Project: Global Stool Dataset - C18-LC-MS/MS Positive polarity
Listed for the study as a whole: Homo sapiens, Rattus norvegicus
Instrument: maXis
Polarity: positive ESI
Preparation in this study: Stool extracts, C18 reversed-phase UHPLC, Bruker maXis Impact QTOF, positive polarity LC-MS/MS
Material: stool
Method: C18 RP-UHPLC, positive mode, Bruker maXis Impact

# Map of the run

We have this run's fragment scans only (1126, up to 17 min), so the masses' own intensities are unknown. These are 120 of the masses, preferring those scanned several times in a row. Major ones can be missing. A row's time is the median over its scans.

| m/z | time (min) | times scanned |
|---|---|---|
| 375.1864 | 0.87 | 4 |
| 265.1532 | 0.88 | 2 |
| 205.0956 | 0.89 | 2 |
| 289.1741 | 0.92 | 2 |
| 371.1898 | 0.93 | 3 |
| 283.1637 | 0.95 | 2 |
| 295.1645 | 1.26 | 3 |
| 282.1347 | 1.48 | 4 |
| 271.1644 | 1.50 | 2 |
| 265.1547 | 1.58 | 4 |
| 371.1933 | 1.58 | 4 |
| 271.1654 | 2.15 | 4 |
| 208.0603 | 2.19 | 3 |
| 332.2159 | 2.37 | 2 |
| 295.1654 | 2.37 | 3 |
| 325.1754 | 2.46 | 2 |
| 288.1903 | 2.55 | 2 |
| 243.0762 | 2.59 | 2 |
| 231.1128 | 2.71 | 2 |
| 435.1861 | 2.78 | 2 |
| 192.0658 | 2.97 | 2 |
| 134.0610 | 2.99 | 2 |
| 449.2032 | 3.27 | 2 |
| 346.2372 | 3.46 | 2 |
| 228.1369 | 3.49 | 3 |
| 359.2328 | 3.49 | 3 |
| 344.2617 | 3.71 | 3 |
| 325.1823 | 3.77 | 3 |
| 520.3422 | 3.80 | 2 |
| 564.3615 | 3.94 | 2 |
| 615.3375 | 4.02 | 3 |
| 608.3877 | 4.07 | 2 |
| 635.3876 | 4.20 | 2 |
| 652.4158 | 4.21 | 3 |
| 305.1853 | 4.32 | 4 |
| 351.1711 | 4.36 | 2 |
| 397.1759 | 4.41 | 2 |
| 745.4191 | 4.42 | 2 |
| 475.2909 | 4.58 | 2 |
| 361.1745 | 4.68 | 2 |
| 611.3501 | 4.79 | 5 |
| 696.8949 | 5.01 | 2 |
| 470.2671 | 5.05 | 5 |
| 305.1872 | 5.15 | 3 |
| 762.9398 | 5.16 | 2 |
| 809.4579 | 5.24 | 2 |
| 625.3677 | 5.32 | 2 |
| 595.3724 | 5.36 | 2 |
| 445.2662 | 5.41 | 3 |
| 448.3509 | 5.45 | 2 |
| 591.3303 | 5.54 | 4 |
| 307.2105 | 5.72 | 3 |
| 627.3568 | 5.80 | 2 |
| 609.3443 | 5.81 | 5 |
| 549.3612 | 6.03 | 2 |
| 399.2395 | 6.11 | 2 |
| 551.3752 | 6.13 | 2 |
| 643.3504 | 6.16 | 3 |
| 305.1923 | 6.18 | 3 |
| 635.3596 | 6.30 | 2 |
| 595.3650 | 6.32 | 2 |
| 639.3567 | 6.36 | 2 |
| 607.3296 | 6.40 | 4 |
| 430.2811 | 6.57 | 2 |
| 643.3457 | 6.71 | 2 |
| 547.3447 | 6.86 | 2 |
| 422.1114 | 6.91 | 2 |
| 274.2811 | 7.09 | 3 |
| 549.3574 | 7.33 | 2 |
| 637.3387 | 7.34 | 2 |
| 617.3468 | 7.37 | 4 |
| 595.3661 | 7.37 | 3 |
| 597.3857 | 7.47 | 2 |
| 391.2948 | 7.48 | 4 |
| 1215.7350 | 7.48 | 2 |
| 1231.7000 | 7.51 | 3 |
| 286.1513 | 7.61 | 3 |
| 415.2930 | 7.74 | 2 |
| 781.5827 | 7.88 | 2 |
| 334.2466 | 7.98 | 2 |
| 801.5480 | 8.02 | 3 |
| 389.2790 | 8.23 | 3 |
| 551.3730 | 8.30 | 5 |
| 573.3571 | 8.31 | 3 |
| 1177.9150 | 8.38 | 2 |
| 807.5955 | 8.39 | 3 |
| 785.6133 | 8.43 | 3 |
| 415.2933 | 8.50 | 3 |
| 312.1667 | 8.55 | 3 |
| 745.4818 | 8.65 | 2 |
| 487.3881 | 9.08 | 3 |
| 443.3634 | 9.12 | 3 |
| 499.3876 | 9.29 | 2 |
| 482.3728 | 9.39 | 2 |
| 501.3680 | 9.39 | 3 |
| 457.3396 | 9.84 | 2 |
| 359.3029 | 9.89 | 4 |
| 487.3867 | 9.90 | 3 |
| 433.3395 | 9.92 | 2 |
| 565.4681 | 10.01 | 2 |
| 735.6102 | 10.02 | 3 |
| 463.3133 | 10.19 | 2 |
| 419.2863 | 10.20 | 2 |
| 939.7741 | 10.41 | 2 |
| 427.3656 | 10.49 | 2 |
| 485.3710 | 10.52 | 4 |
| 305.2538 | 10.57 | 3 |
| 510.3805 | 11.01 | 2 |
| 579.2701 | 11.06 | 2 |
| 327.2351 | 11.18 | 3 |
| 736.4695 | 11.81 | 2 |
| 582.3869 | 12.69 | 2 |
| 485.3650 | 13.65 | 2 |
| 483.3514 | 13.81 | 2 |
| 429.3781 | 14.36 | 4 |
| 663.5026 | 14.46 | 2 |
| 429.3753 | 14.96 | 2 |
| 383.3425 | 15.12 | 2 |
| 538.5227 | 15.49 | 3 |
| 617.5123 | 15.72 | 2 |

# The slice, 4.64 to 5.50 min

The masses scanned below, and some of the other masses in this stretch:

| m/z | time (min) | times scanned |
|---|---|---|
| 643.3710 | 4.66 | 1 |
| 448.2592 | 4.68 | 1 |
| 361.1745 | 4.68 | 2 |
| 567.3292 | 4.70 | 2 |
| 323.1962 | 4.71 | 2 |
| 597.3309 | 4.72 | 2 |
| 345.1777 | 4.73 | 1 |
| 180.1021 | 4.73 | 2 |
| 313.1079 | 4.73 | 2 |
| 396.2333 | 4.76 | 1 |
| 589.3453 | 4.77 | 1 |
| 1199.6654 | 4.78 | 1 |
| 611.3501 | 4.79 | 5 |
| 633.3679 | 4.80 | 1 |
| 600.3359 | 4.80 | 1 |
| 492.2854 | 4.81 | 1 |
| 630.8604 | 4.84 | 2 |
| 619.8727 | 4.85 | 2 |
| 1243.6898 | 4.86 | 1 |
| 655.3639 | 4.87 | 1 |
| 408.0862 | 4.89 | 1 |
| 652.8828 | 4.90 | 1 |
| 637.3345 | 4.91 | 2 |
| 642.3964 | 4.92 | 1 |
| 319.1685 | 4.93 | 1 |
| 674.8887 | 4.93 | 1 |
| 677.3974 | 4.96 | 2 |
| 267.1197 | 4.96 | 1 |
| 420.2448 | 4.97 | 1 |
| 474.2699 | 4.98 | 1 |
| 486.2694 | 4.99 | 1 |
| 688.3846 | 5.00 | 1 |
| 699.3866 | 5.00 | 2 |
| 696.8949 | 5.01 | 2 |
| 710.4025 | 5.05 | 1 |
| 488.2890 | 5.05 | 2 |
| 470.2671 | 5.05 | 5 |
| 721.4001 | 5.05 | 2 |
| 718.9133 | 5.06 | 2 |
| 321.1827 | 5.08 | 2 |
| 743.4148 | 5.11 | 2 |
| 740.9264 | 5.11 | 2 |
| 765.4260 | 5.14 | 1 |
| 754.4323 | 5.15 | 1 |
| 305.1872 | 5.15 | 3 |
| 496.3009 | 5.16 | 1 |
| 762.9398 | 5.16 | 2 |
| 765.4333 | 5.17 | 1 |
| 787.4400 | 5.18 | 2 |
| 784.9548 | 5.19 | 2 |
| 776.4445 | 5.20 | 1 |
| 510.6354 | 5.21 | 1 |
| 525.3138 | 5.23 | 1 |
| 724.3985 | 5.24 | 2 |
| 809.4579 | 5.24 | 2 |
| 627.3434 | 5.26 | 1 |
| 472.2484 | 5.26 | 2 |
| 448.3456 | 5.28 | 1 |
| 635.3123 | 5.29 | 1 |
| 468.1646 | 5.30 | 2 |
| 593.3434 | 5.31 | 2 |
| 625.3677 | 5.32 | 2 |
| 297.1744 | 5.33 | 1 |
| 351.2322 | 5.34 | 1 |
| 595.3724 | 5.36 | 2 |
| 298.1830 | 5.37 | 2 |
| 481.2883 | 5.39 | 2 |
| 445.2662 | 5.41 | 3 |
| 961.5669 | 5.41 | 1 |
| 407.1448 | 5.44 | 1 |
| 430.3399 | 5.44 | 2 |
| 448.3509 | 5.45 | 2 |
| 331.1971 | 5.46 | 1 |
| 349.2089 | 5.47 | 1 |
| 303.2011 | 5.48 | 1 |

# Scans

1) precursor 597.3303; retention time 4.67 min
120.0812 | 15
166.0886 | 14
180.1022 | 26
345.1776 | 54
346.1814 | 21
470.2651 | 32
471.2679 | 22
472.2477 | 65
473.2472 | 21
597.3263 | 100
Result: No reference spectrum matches. Formula: undetermined. Low-mass fragments fit 120.0812 C8H10N+. Possible markers: 120.0812 (phenylalanine immonium).

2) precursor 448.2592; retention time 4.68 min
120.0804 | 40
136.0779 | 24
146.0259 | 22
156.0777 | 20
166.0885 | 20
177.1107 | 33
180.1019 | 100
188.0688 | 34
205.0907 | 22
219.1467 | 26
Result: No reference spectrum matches. Formula: undetermined. Low-mass fragments fit 120.0804 C8H10N+. Possible markers: 120.0804 (phenylalanine immonium).

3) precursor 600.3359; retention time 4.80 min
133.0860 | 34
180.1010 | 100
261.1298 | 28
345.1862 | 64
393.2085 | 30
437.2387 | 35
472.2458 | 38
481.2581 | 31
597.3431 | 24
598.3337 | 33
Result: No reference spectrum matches. Formula: undetermined.

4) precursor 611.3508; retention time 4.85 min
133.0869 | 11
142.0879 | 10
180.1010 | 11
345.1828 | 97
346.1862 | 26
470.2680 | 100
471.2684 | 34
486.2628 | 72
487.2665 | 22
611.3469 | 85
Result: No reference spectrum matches. Candidate ion formulas, none certain: C31H51N2O10+, score 0.39.

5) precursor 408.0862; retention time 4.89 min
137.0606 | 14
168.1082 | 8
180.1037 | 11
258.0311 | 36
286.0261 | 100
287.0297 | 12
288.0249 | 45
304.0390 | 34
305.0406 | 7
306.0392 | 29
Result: Ion C19H19ClNO7+, likely [M+H]+ of C19H18ClNO7; structure open. Class: Benzene and substituted derivatives. A better scan would help confirm this.
Candidates for C19H18ClNO7 [M+H]+, with the chance of each:
- CCOC(=O)c1c(COCC(=O)O)nc(C)c(C(=O)O)c1-c1ccccc1Cl: 36%
- something else: 64%
Peak formulas, by exact mass:
- m/z 306.0392 C11H13ClNO7+
- m/z 288.0249 C11H11ClNO6+
- m/z 286.0261 C15H9ClNO3+
- m/z 258.0311 C14H9ClNO2+
- m/z 137.0606 C8H9O2+

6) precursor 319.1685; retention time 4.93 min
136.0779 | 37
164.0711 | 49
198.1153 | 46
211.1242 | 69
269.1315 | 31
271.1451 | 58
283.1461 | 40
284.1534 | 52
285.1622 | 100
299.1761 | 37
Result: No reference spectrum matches. Candidate ion formulas, none certain: C14H27N2O4S+, score 0.16. Neutral losses: 2 H2O to 283.1461.

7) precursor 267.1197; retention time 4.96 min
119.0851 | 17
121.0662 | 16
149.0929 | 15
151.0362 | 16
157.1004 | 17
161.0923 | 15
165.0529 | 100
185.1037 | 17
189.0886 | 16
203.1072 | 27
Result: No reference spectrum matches. Formula: undetermined.

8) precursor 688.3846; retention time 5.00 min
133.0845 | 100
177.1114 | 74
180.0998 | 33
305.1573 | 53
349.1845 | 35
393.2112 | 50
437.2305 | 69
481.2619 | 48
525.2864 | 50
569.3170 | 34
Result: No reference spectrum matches. Candidate ion formulas, none certain: C41H54NO8+, score 0.10.

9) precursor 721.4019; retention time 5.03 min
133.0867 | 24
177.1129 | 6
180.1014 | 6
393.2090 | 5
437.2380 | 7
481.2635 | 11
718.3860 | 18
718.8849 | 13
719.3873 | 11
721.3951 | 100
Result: Tentative composition C43H53N4O6+. A better scan would help confirm this.
Peak formulas, by exact mass:
- m/z 721.3951 precursor
- m/z 481.2635 C35H33N2+
- m/z 437.2380 C21H33N4O6+
- m/z 180.1014 C10H14NO2+

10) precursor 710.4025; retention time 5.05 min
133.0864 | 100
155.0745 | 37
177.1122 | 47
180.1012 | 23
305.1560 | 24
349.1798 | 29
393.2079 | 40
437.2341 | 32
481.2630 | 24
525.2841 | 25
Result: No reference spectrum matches. Formula: undetermined.

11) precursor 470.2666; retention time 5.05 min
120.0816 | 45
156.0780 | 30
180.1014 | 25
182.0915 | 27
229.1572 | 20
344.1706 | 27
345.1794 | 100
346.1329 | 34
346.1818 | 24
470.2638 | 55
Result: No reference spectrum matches. Formula: undetermined. Low-mass fragments fit 120.0816 C8H10N+. Possible markers: 120.0816 (phenylalanine immonium).

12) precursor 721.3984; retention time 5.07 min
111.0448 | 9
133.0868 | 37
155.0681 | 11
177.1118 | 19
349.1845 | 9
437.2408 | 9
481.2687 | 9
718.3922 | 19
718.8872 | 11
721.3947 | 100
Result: Tentative composition C43H53N4O6+. A better scan would help confirm this.
Peak formulas, by exact mass:
- m/z 721.3947 precursor
- m/z 349.1845 C17H25N4O4+
- m/z 111.0448 C6H7O2+

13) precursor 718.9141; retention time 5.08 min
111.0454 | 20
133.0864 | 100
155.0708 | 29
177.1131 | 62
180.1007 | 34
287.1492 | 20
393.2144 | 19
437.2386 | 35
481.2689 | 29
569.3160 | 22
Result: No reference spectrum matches. Formula: undetermined.

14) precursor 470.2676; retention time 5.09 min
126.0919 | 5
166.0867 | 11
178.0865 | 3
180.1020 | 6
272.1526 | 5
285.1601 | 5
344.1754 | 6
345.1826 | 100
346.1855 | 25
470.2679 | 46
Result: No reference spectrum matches. Candidate ion formulas, none certain: C23H40N3O5S+, score 0.10. Low-mass fragments fit 126.0919 C7H12NO+.

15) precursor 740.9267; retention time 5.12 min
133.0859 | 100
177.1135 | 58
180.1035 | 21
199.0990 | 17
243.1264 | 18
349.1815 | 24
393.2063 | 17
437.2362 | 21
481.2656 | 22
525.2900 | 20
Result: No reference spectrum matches. Formula: undetermined.

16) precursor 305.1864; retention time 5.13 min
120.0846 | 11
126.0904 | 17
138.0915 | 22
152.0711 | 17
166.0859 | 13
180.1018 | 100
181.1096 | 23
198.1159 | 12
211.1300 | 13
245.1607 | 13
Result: Ion C17H25N2O3+, likely [M+H]+ of C17H24N2O3; structure open.
Peak formulas, by exact mass:
- m/z 180.1018 C10H14NO2+
- m/z 166.0859 C9H12NO2+
- m/z 152.0711 C8H10NO2+
- m/z 138.0915 C8H12NO+
- m/z 126.0904 C7H12NO+

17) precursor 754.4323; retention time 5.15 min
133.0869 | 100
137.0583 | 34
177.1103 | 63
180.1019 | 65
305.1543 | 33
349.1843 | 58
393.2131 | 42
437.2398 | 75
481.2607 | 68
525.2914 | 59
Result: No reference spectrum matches. Candidate ion formulas, none certain: C39H64NO13+, score 0.08.

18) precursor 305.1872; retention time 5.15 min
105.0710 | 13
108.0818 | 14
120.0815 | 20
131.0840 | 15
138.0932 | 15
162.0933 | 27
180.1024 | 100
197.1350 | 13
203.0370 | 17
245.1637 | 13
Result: Ion C17H25N2O3+, likely [M+H]+ of C17H24N2O3; structure open. A better scan would help confirm this.
Peak formulas, by exact mass:
- m/z 245.1637 C15H21N2O+
- m/z 180.1024 C10H14NO2+
- m/z 131.0840 C10H11+
- m/z 120.0815 C8H10N+
- m/z 108.0818 C7H10N+

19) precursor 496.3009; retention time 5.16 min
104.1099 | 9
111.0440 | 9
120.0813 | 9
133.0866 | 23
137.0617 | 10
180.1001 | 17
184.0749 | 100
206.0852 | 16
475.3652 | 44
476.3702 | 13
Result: Tentative composition C23H47NO8P+. Class: Glycerophospholipids.
Peak formulas, by exact mass:
- m/z 184.0749 C12H10NO+
- m/z 180.1001 C10H14NO2+
- m/z 133.0866 C6H13O3+
- m/z 120.0813 C8H10N+
- m/z 111.0440 C6H7O2+

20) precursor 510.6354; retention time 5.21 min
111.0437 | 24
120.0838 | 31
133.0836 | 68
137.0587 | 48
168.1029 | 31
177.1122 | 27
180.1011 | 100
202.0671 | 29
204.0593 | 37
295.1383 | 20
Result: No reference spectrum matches. Formula: undetermined. Low-mass fragments fit 168.1029 C9H14NO2+.

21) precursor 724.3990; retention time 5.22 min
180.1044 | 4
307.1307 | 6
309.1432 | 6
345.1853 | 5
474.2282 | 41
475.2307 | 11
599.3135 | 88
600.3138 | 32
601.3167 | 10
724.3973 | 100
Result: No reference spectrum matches. Candidate ion formulas, none certain: C34H63NO13P+, score 0.09.

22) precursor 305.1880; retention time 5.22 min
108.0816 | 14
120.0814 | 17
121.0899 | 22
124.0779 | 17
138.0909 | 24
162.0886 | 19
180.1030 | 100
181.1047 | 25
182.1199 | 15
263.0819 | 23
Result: Tentative composition C17H25N2O3+. A better scan would help confirm this.
Peak formulas, by exact mass:
- m/z 180.1030 C10H14NO2+
- m/z 138.0909 C8H12NO+
- m/z 120.0814 C8H10N+
- m/z 108.0816 C7H10N+

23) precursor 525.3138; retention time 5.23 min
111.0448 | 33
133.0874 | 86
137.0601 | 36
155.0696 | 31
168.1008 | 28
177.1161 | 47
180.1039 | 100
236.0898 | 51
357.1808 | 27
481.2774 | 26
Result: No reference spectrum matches. Formula: undetermined. Low-mass fragments fit 111.0448 C6H7O2+.

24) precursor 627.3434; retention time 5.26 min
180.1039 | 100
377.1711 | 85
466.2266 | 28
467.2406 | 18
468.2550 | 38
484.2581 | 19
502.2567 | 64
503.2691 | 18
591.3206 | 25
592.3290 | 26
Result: Tentative composition C33H47N4O8+. A better scan would help confirm this.
Peak formulas, by exact mass:
- m/z 591.3206 C33H43N4O6+
- m/z 484.2581 C30H34N3O3+

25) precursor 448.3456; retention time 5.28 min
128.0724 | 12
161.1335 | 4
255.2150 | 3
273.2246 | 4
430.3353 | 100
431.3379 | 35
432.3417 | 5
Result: Composition C27H46NO4+; not identified further. A better scan would help confirm this.

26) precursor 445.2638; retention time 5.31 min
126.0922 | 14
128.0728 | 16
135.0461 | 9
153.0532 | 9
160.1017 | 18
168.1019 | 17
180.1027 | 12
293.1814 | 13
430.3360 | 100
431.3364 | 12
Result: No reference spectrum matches. Formula: undetermined. Low-mass fragments fit 126.0922 C7H12NO+.

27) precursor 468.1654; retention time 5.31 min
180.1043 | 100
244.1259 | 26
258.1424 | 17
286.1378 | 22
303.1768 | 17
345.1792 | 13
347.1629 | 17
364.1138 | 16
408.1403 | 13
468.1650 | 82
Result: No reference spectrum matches. Formula: undetermined.

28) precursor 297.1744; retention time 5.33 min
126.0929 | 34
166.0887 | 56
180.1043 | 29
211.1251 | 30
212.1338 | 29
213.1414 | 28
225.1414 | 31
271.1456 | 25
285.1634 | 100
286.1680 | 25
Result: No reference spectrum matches. Formula: undetermined.

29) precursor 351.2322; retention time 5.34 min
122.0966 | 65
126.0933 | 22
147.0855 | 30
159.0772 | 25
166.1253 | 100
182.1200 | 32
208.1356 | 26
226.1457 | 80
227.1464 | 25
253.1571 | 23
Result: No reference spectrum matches. Formula: undetermined. Low-mass fragments fit 122.0966 C8H12N+.

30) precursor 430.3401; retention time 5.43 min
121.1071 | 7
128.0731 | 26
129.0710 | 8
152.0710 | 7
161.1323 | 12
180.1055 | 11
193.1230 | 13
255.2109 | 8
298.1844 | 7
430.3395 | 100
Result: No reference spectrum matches. Formula: undetermined. Low-mass fragments fit 161.1323 C12H17+, 152.0710 C8H10NO2+.

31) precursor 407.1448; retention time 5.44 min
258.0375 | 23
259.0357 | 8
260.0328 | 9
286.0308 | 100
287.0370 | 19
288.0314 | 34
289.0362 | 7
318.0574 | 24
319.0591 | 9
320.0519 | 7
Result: Likely metal adduct ion.

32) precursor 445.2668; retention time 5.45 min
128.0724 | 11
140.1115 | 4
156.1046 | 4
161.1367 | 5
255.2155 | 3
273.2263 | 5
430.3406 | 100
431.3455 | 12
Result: Tentative composition C21H43NaO6P+. The call may need more than this one scan. Much of the strong signal is not assigned to this ion.

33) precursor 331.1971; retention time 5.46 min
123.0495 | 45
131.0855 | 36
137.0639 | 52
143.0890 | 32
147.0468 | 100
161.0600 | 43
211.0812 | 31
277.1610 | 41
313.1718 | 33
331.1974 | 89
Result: Tentative composition C14H27N4O5+. The call may need more than this one scan.

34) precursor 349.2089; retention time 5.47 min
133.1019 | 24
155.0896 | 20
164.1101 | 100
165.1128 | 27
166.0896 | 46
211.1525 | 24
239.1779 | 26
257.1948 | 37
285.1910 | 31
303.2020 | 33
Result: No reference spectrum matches. Formula: undetermined. Neutral losses: CH2O2 to 303.2020, CH2O2 + H2O to 285.1910. Low-mass fragments fit 133.1019 C10H13+.

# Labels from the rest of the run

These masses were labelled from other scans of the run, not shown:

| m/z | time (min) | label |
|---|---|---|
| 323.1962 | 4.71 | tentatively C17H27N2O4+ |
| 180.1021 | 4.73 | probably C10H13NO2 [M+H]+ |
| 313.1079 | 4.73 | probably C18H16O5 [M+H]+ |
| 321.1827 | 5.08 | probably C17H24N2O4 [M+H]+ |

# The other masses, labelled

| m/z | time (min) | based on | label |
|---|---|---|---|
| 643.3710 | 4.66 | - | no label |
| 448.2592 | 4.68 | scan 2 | no label |
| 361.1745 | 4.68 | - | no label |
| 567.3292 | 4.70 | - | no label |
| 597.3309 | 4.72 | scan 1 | no label |
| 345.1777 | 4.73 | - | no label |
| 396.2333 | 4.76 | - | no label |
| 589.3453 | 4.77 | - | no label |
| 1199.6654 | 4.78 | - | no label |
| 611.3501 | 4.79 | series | probably a PEG-type polymer or detergent, in a series with steps of C2H4O |
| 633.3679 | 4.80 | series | probably a PEG-type polymer or detergent, in a series with steps of C2H4O |
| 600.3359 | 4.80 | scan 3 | no label |
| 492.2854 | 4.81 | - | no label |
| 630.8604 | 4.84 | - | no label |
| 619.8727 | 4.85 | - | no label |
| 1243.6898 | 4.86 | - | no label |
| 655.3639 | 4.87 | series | probably a PEG-type polymer or detergent, in a series with steps of C2H4O |
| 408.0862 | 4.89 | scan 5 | probably C19H18ClNO7 [M+H]+ |
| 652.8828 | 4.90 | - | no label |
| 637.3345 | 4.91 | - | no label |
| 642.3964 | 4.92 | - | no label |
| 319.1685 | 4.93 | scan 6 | no label |
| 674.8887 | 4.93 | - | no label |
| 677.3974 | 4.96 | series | probably a PEG-type polymer or detergent, in a series with steps of C2H4O |
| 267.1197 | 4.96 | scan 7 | no label |
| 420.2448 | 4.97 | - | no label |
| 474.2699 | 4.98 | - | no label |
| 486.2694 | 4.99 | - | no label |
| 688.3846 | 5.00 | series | probably a PEG-type polymer or detergent, in a series with steps of C2H4O |
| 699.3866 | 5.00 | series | probably a PEG-type polymer or detergent, in a series with steps of C2H4O |
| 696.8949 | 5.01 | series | probably a PEG-type polymer or detergent, in a series with steps of C2H4O |
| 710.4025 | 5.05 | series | probably a PEG-type polymer or detergent, in a series with steps of C2H4O |
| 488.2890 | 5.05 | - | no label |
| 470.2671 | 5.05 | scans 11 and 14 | no label |
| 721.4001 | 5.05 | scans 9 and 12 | tentatively C43H53N4O6+ |
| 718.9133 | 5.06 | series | probably a PEG-type polymer or detergent, in a series with steps of C2H4O |
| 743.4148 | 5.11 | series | probably a PEG-type polymer or detergent, in a series with steps of C2H4O |
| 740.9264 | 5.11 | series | probably a PEG-type polymer or detergent, in a series with steps of C2H4O |
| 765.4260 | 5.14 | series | probably a PEG-type polymer or detergent, in a series with steps of C2H4O |
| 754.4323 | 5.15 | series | probably a PEG-type polymer or detergent, in a series with steps of C2H4O |
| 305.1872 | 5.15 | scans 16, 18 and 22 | probably C17H24N2O3 [M+H]+ |
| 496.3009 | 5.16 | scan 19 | tentatively C23H47NO8P+ |
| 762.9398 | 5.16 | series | probably a PEG-type polymer or detergent, in a series with steps of C2H4O |
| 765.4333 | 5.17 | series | probably a PEG-type polymer or detergent, in a series with steps of C2H4O |
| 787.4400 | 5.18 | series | probably a PEG-type polymer or detergent, in a series with steps of C2H4O |
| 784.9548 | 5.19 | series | probably a PEG-type polymer or detergent, in a series with steps of C2H4O |
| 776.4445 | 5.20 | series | probably a PEG-type polymer or detergent, in a series with steps of C2H4O |
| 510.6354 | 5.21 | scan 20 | no label |
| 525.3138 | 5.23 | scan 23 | no label |
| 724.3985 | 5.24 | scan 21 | no label |
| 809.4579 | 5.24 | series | probably a PEG-type polymer or detergent, in a series with steps of C2H4O |
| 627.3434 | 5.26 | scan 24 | tentatively C33H47N4O8+ |
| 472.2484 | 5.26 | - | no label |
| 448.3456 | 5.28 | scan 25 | probably C27H46NO4+ |
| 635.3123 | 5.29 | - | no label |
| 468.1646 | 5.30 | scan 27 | no label |
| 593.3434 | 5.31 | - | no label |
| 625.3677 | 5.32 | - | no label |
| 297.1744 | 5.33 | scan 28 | no label |
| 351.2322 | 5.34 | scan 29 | no label |
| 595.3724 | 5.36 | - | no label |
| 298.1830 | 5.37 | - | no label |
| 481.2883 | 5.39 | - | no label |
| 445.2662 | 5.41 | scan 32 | tentatively C21H43NaO6P+ (the spectrum may be mixed) |
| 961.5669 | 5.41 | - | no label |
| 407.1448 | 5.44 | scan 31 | probably a metal adduct ion |
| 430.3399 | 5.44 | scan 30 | no label |
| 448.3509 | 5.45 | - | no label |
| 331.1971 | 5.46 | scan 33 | tentatively C14H27N4O5+ |
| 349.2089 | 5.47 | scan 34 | no label |
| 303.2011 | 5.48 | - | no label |